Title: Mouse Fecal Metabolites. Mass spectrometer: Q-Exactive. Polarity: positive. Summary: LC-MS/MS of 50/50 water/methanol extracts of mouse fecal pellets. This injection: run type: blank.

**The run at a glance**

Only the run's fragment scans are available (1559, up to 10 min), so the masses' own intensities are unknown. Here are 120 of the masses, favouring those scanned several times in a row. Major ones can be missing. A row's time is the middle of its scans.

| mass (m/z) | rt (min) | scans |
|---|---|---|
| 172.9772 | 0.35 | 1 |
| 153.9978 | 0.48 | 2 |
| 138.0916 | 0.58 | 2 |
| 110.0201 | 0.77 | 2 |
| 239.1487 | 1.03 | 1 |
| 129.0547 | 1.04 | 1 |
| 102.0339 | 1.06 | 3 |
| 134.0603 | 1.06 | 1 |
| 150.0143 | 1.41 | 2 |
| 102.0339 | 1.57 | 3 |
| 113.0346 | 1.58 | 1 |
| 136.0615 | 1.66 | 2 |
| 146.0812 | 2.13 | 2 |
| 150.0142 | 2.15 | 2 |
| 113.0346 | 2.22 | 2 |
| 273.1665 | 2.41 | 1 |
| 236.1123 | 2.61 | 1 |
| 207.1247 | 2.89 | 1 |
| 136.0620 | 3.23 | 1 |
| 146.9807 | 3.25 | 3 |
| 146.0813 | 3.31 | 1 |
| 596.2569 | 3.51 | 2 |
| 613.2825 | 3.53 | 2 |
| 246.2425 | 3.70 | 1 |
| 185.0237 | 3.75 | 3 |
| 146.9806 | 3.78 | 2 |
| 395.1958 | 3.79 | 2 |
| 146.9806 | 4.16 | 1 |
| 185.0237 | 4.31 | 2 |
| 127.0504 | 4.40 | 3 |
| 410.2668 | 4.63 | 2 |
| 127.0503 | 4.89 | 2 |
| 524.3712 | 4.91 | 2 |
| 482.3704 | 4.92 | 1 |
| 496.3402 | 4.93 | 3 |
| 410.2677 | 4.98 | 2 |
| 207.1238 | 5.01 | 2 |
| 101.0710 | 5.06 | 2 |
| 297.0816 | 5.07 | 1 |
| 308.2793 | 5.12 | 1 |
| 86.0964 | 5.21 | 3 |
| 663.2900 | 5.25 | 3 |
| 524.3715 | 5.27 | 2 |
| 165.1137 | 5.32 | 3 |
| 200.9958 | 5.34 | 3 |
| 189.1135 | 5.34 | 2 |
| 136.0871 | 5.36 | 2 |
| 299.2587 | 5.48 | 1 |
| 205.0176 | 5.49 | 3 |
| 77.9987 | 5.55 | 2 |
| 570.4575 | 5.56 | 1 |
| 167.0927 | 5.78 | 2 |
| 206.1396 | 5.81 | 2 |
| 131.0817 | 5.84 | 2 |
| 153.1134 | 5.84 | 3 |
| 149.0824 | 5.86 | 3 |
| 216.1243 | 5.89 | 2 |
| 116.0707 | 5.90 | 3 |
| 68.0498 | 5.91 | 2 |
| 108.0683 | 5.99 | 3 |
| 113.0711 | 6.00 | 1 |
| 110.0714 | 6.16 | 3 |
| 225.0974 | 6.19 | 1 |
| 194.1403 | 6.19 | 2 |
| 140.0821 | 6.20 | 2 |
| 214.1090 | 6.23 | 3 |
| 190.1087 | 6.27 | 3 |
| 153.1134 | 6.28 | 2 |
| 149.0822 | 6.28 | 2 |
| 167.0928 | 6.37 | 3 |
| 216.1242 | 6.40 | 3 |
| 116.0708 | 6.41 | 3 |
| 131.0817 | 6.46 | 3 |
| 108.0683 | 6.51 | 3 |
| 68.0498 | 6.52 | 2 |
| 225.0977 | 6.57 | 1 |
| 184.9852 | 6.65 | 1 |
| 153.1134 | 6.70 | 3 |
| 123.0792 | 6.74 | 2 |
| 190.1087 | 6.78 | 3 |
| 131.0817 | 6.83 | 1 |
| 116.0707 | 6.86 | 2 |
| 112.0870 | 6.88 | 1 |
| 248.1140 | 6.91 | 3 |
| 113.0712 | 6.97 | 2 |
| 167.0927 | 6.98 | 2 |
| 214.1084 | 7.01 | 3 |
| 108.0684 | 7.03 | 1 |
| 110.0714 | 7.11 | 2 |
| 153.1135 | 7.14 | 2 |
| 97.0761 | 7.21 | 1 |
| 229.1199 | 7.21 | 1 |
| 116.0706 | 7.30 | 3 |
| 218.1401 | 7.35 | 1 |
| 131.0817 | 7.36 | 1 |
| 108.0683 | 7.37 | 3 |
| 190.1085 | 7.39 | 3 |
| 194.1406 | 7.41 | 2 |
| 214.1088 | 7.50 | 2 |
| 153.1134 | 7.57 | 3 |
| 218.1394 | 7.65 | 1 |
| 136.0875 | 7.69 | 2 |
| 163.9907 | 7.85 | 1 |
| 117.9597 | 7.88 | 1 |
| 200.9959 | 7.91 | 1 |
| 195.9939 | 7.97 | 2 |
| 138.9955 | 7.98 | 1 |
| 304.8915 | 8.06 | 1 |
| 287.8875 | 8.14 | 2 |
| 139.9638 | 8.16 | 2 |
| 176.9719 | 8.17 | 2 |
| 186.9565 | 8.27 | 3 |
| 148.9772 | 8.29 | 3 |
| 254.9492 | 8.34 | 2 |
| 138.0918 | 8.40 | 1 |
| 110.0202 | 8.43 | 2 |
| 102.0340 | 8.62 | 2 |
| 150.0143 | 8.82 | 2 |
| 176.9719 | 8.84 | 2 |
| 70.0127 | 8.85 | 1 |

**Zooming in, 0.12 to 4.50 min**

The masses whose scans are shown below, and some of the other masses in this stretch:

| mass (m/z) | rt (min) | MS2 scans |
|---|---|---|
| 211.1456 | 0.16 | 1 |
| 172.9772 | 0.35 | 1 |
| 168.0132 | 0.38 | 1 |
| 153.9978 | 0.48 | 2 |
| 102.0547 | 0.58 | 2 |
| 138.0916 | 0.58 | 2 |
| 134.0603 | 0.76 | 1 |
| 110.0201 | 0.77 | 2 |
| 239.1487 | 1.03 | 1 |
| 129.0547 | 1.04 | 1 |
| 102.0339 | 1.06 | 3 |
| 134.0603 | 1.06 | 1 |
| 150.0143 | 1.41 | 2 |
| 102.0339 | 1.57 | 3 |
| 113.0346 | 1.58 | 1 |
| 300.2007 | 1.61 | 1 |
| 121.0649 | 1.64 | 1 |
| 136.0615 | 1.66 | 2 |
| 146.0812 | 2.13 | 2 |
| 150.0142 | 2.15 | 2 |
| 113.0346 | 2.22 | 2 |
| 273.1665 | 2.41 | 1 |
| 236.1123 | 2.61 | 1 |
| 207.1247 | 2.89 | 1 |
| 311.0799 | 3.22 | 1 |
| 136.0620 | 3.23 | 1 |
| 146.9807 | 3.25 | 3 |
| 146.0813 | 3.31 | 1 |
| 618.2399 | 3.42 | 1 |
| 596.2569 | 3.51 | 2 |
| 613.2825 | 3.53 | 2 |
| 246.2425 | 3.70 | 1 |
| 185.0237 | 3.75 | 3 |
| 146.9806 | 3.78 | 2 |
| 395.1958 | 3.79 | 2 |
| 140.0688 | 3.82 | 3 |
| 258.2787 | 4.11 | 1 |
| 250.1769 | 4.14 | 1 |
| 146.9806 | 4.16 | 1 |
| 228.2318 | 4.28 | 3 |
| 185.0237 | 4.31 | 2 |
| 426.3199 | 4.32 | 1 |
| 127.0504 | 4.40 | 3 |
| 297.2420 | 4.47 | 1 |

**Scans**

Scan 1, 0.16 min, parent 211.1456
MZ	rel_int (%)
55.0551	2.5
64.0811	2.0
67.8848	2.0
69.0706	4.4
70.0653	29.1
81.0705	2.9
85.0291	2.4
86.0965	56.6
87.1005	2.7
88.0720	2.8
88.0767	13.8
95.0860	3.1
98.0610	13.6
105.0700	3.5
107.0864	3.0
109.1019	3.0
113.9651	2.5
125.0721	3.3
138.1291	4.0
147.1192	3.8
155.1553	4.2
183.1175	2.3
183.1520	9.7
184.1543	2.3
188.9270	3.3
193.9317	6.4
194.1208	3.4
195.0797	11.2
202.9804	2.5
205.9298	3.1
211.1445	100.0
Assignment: Level 3: C11H18N2O2 | [M+H]+ | Cyclo(proline-leucine) or isomer | CC(C)CC1N=C(O)C2CCCN2C1=O. Compound class: Organic acids and derivatives > Carboxylic acids and derivatives.
Fragment ions:
- 70.0653 = C4H8N+
- 86.0965 = C5H12N+
- 98.0610 = C5H8NO+
- 138.1291 = C9H16N+
- 155.1553 = C9H19N2+
- 211.1445 = C11H19N2O2+ (precursor)

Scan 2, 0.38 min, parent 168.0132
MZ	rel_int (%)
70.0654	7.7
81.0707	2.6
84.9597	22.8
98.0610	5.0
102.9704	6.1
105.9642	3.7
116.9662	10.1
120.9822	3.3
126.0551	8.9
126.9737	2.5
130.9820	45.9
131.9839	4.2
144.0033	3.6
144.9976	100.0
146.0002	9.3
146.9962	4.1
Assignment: Unknown.

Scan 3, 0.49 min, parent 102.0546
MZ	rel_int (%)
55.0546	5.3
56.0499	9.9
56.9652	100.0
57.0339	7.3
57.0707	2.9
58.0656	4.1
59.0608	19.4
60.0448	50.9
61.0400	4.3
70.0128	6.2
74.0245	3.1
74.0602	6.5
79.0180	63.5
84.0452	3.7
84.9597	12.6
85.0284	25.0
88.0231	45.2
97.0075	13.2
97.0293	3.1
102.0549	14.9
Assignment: Ion formula probably C4H8NO2+. Much of the strong signal is not assigned to this ion.

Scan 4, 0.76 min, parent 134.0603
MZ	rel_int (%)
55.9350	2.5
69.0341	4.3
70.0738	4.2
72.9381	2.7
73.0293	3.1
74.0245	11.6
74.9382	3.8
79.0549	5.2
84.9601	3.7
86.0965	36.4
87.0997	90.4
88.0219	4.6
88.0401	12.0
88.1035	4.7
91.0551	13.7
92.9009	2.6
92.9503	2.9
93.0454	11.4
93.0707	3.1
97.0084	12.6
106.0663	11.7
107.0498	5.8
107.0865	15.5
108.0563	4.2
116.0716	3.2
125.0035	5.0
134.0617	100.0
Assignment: Ion formula probably C8H8NO+. Much of the strong signal is not assigned to this ion.

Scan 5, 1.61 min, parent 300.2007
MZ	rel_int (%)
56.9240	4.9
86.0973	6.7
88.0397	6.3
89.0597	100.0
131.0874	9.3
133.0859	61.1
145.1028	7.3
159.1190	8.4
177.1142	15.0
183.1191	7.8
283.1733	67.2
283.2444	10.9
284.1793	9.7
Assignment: C12H26O7, seen as [M+NH4]+; assigned to Hexaethylene glycol, OCCOCCOCCOCCOCCOCCO. Class: Organooxygen compounds.
Structure candidates for C12H26O7 [M+NH4]+, most likely first:
- Hexaethylene glycol, OCCOCCOCCOCCOCCOCCO, p=91%
- other, p=9%
Fragment ions:
- 89.0597 = C4H9O2+ (*CCOCCO)
- 133.0859 = C6H13O3+ (*CCOCCOCCO)
- 283.1733 = C12H27O7+

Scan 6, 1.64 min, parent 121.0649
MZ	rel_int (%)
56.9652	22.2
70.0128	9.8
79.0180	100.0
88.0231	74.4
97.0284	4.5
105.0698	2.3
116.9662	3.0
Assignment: Ion formula C8H9O+; adduct and structure open.
Fragment ions:
- 79.0180 = C5H3O+

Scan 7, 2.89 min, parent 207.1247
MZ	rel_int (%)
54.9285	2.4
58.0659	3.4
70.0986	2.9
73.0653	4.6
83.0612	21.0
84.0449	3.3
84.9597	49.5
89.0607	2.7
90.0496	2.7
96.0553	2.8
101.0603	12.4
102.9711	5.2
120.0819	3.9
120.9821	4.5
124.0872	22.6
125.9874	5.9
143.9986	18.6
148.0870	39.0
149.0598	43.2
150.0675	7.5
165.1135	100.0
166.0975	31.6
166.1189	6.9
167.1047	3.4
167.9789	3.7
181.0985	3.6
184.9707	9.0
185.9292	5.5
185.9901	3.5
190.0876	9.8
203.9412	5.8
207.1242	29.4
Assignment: Ion formula C10H15N4O+; adduct and structure open.
Fragment ions:
- 73.0653 = C4H9O+
- 83.0612 = C4H7N2+
- 124.0872 = C6H10N3+
- 148.0870 = C8H10N3+
- 150.0675 = C7H8N3O+
- 165.1135 = C8H13N4+
- 166.0975 = C8H12N3O+
- 207.1242 = C10H15N4O+ (precursor)

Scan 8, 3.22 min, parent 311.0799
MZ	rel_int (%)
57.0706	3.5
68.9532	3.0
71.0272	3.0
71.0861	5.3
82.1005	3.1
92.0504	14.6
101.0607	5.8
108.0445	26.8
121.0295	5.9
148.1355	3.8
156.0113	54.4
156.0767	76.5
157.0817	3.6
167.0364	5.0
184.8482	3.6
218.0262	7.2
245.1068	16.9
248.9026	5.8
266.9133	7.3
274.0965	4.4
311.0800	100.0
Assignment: C12H14N4O4S, [M+H]+: Sulfadimethoxine or an isomer (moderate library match). COc1cc(NS(=O)(=O)c2ccc(N)cc2)nc(OC)n1 Ambiguous: Sulfadoxine (COc1ncnc(NS(=O)(=O)c2ccc(N)cc2)c1OC) fits too.
Fragment ions:
- 92.0504 = C6H6N+
- 108.0445 = C6H6NO+
- 156.0113 = C6H6NO2S+
- 156.0767 = C6H10N3O2+
- 218.0262 = C11H8NO2S+
- 311.0800 = C12H15N4O4S+ (precursor)

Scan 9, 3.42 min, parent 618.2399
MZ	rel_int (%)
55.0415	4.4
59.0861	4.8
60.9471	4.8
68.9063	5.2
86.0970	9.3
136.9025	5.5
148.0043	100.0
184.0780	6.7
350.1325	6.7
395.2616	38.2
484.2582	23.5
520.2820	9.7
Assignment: C26H45NNaO10S2+; most likely C26H45NO10S2 as [M+Na]+. No structure assigned.
Structure candidates for C26H45NO10S2 [M+Na]+, most likely first:
- 3-Sulfocholyltaurine, CC(CCC(=O)NCCS(=O)(=O)O)C1CCC2C3C(O)CC4CC(OS(=O)(=O)O)CCC4(C)C3CC(O)C12C, p=9%
- CC(CCC(=O)NCCS(=O)(=O)O)C1CCC2C3C(OS(=O)(=O)O)C(O)C4CC(O)CCC4(C)C3CCC12C, p=5%
- CC(CCC(=O)NCCS(=O)(=O)O)C1CCC2C3C(OS(=O)(=O)O)CC4CC(O)CCC4(C)C3CC(O)C12C, p=3%
- other, p=83%
Fragment ions:
- 59.0861 = C4H11+
- 86.0970 = C5H12N+

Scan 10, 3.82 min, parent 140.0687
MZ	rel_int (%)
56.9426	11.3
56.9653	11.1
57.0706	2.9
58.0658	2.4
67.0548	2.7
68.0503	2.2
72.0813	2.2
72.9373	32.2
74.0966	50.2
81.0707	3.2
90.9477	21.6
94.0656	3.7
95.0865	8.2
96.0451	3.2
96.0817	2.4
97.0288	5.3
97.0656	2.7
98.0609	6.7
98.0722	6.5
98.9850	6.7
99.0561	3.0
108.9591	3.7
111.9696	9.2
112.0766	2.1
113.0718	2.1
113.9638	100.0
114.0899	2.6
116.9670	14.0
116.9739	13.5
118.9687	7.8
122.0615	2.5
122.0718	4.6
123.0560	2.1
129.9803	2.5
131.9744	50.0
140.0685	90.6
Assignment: Fragments with one fitting formula: 98.0609 C5H8NO+.

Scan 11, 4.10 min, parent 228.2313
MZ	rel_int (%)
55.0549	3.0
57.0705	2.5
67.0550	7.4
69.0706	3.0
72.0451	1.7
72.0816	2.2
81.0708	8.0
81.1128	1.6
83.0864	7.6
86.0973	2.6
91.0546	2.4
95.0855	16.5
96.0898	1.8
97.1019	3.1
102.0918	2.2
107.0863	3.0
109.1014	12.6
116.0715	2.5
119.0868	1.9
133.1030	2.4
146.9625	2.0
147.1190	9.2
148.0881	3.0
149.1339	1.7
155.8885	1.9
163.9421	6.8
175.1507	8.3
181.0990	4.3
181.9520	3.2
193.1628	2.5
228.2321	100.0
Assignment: C14H30NO+; most likely C14H29NO as [M+H]+. No structure assigned.
Structure candidates for C14H29NO [M+H]+, most likely first:
- 2-aminotetradec-3-en-1-ol, CCCCCCCCCCC=CC(N)CO, p=26%
- other, p=74%
Fragment ions:
- 55.0549 = C4H7+
- 57.0705 = C4H9+
- 67.0550 = C5H7+
- 69.0706 = C5H9+
- 72.0451 = C3H6NO+
- 72.0816 = C4H10N+
- 81.0708 = C6H9+
- 83.0864 = C6H11+
- 86.0973 = C5H12N+
- 95.0855 = C7H11+
- 97.1019 = C7H13+
- 102.0918 = C5H12NO+
- 107.0863 = C8H11+
- 109.1014 = C8H13+
- 228.2321 = C14H30NO+ (precursor)

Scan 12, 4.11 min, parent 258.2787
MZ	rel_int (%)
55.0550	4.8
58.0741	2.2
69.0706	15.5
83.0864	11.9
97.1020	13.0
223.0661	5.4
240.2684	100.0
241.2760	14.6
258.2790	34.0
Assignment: C16H36NO+; most likely C16H35NO as [M+H]+. No structure assigned.
Structure candidates for C16H35NO [M+H]+, most likely first:
- 1-aminohexadecan-2-ol, CCCCCCCCCCCCCCC(O)CN, p=22%
- CCCCCCCCCCCCC(O)CCCN (in silico), p=3%
- other, p=75%
Fragment ions:
- 55.0550 = C4H7+
- 69.0706 = C5H9+
- 83.0864 = C6H11+
- 97.1020 = C7H13+
- 240.2684 = C16H34N+
- 258.2790 = C16H36NO+ (precursor)

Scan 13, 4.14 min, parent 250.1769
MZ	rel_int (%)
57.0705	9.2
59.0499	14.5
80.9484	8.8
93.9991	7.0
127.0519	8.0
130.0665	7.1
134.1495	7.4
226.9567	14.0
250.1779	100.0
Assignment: Ion formula C13H25NNaO2+; adduct and structure open. Another ion of the same compound would help confirm this.

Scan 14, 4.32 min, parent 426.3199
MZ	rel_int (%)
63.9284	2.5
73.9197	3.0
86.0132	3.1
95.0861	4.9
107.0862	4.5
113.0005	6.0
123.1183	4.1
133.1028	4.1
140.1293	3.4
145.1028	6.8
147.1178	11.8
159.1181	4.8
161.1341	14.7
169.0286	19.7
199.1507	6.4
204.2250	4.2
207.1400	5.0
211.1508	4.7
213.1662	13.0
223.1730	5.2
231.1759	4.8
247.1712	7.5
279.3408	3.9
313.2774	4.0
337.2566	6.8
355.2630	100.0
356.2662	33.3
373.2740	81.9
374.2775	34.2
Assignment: C24H44NO5+; most likely C24H40O5 as [M+NH4]+. No structure assigned. Class: Steroids and steroid derivatives. A better scan would help confirm this.
Structure candidates for C24H40O5 [M+NH4]+, most likely first:
- 3beta,5alpha,6beta-Trihydroxycholan-24-oic Acid, CC(CCC(=O)O)C1CCC2C3CC(O)C4(O)CC(O)CCC4(C)C3CCC12C, p=5%
- 6a,12a-Dihydroxylithocholic acid, CC(CCC(=O)O)C1CCC2C3CC(O)C4CC(O)CCC4(C)C3CC(O)C12C, p=4%
- CC(CCC(=O)O)C1CCC2C3C(O)CC4CC(O)CCC4(C)C3C(O)CC12C, p=3%
- CC(CCC(=O)O)C1CC(O)C2C3CCC4CC(O)CCC4(C)C3C(O)CC12C, p=3%
- CC(CCC=O)C1CCC2C3C(O)C(O)C4CC(O)CCC4(C)C3CC(O)C12C, p=3%
- other, p=82%
Fragment ions:
- 95.0861 = C7H11+
- 107.0862 = C8H11+
- 123.1183 = C9H15+
- 147.1178 = C11H15+
- 159.1181 = C12H15+
- 231.1759 = C16H23O+
- 355.2630 = C24H35O2+
- 373.2740 = C24H37O3+

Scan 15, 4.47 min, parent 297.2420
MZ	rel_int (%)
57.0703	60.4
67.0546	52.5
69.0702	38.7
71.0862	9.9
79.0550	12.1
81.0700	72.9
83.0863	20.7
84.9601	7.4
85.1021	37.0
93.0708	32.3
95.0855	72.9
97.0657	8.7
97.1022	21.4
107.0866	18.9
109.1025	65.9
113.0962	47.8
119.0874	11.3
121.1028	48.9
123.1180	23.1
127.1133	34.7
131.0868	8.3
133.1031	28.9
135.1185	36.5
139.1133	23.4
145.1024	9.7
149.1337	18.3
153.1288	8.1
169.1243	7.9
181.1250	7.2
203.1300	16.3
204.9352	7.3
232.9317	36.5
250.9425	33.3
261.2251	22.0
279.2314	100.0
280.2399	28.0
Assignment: Ion formula C18H33O3+; adduct and structure open.
Fragment ions:
- 57.0703 = C4H9+
- 67.0546 = C5H7+
- 69.0702 = C5H9+
- 71.0862 = C5H11+
- 79.0550 = C6H7+
- 81.0700 = C6H9+
- 83.0863 = C6H11+
- 85.1021 = C6H13+
- 93.0708 = C7H9+
- 95.0855 = C7H11+
- 97.0657 = C6H9O+
- 97.1022 = C7H13+
- 107.0866 = C8H11+
- 109.1025 = C8H13+
- 113.0962 = C7H13O+
- 123.1180 = C9H15+
- 131.0868 = C10H11+
- 139.1133 = C9H15O+
- 145.1024 = C11H13+
- 149.1337 = C11H17+
- 153.1288 = C10H17O+
- 279.2314 = C18H31O2+

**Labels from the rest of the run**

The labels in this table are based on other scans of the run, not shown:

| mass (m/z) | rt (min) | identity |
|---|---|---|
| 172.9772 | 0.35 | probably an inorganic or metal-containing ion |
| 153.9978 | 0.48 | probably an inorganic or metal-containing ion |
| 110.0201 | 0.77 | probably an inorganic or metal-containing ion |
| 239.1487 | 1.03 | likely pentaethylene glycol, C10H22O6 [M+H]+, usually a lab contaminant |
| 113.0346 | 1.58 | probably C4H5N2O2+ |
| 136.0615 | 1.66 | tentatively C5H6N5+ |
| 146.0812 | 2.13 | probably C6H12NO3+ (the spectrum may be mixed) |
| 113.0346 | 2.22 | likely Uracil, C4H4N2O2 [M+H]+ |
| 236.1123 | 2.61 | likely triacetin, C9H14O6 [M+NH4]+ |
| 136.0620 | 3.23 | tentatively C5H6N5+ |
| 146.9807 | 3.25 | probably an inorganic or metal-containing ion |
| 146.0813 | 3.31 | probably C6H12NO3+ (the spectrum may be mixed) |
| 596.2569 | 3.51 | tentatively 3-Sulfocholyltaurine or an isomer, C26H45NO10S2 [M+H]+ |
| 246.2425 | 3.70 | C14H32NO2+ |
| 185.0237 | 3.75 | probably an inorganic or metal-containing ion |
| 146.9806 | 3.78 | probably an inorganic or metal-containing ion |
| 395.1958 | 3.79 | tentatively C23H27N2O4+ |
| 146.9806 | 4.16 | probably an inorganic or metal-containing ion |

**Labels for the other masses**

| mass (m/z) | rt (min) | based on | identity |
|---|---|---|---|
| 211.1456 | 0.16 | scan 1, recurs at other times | tentatively Cyclo(proline-leucine) or an isomer, C11H18N2O2 [M+H]+ (perhaps background, or a peak's tail) |
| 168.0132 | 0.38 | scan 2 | unlabelled |
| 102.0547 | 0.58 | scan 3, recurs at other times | tentatively C4H8NO2+ (the spectrum may be mixed) (perhaps background, or a peak's tail) |
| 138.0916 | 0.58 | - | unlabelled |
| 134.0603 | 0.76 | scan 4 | tentatively C8H8NO+ (the spectrum may be mixed) |
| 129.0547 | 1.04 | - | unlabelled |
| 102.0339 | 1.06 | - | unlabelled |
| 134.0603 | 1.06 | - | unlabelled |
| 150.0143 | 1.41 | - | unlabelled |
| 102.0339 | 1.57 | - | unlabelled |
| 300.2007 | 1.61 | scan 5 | Hexaethylene glycol, C12H26O7 [M+NH4]+, usually a lab contaminant |
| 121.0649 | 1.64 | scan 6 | C8H9O+ |
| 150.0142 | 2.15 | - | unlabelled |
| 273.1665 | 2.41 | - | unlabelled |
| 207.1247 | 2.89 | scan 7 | C10H15N4O+ |
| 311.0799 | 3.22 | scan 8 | tentatively Sulfadimethoxine or an isomer, C12H14N4O4S [M+H]+, often an added standard |
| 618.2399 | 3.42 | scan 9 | probably C26H45NO10S2 [M+Na]+ |
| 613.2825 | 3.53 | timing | probably [M+NH4]+ of the molecule that gives 596.2569 (tentatively 3-Sulfocholyltaurine or an isomer) |
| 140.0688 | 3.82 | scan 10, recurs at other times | unlabelled (perhaps background, or a peak's tail) |
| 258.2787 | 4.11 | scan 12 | probably C16H35NO [M+H]+ |
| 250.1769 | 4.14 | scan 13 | probably C13H25NNaO2+ |
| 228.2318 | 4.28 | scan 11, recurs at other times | probably C14H29NO [M+H]+ (perhaps background, or a peak's tail) |
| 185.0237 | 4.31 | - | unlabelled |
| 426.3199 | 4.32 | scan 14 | probably C24H40O5 [M+NH4]+ |
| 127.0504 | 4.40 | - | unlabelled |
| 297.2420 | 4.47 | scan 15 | C18H33O3+ |

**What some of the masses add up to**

- At 3.51 min, 2 masses probably come from one molecule, tentatively 3-Sulfocholyltaurine or an isomer (C26H45NO10S2): 596.2569 [M+H]+ and 613.2825 [M+NH4]+.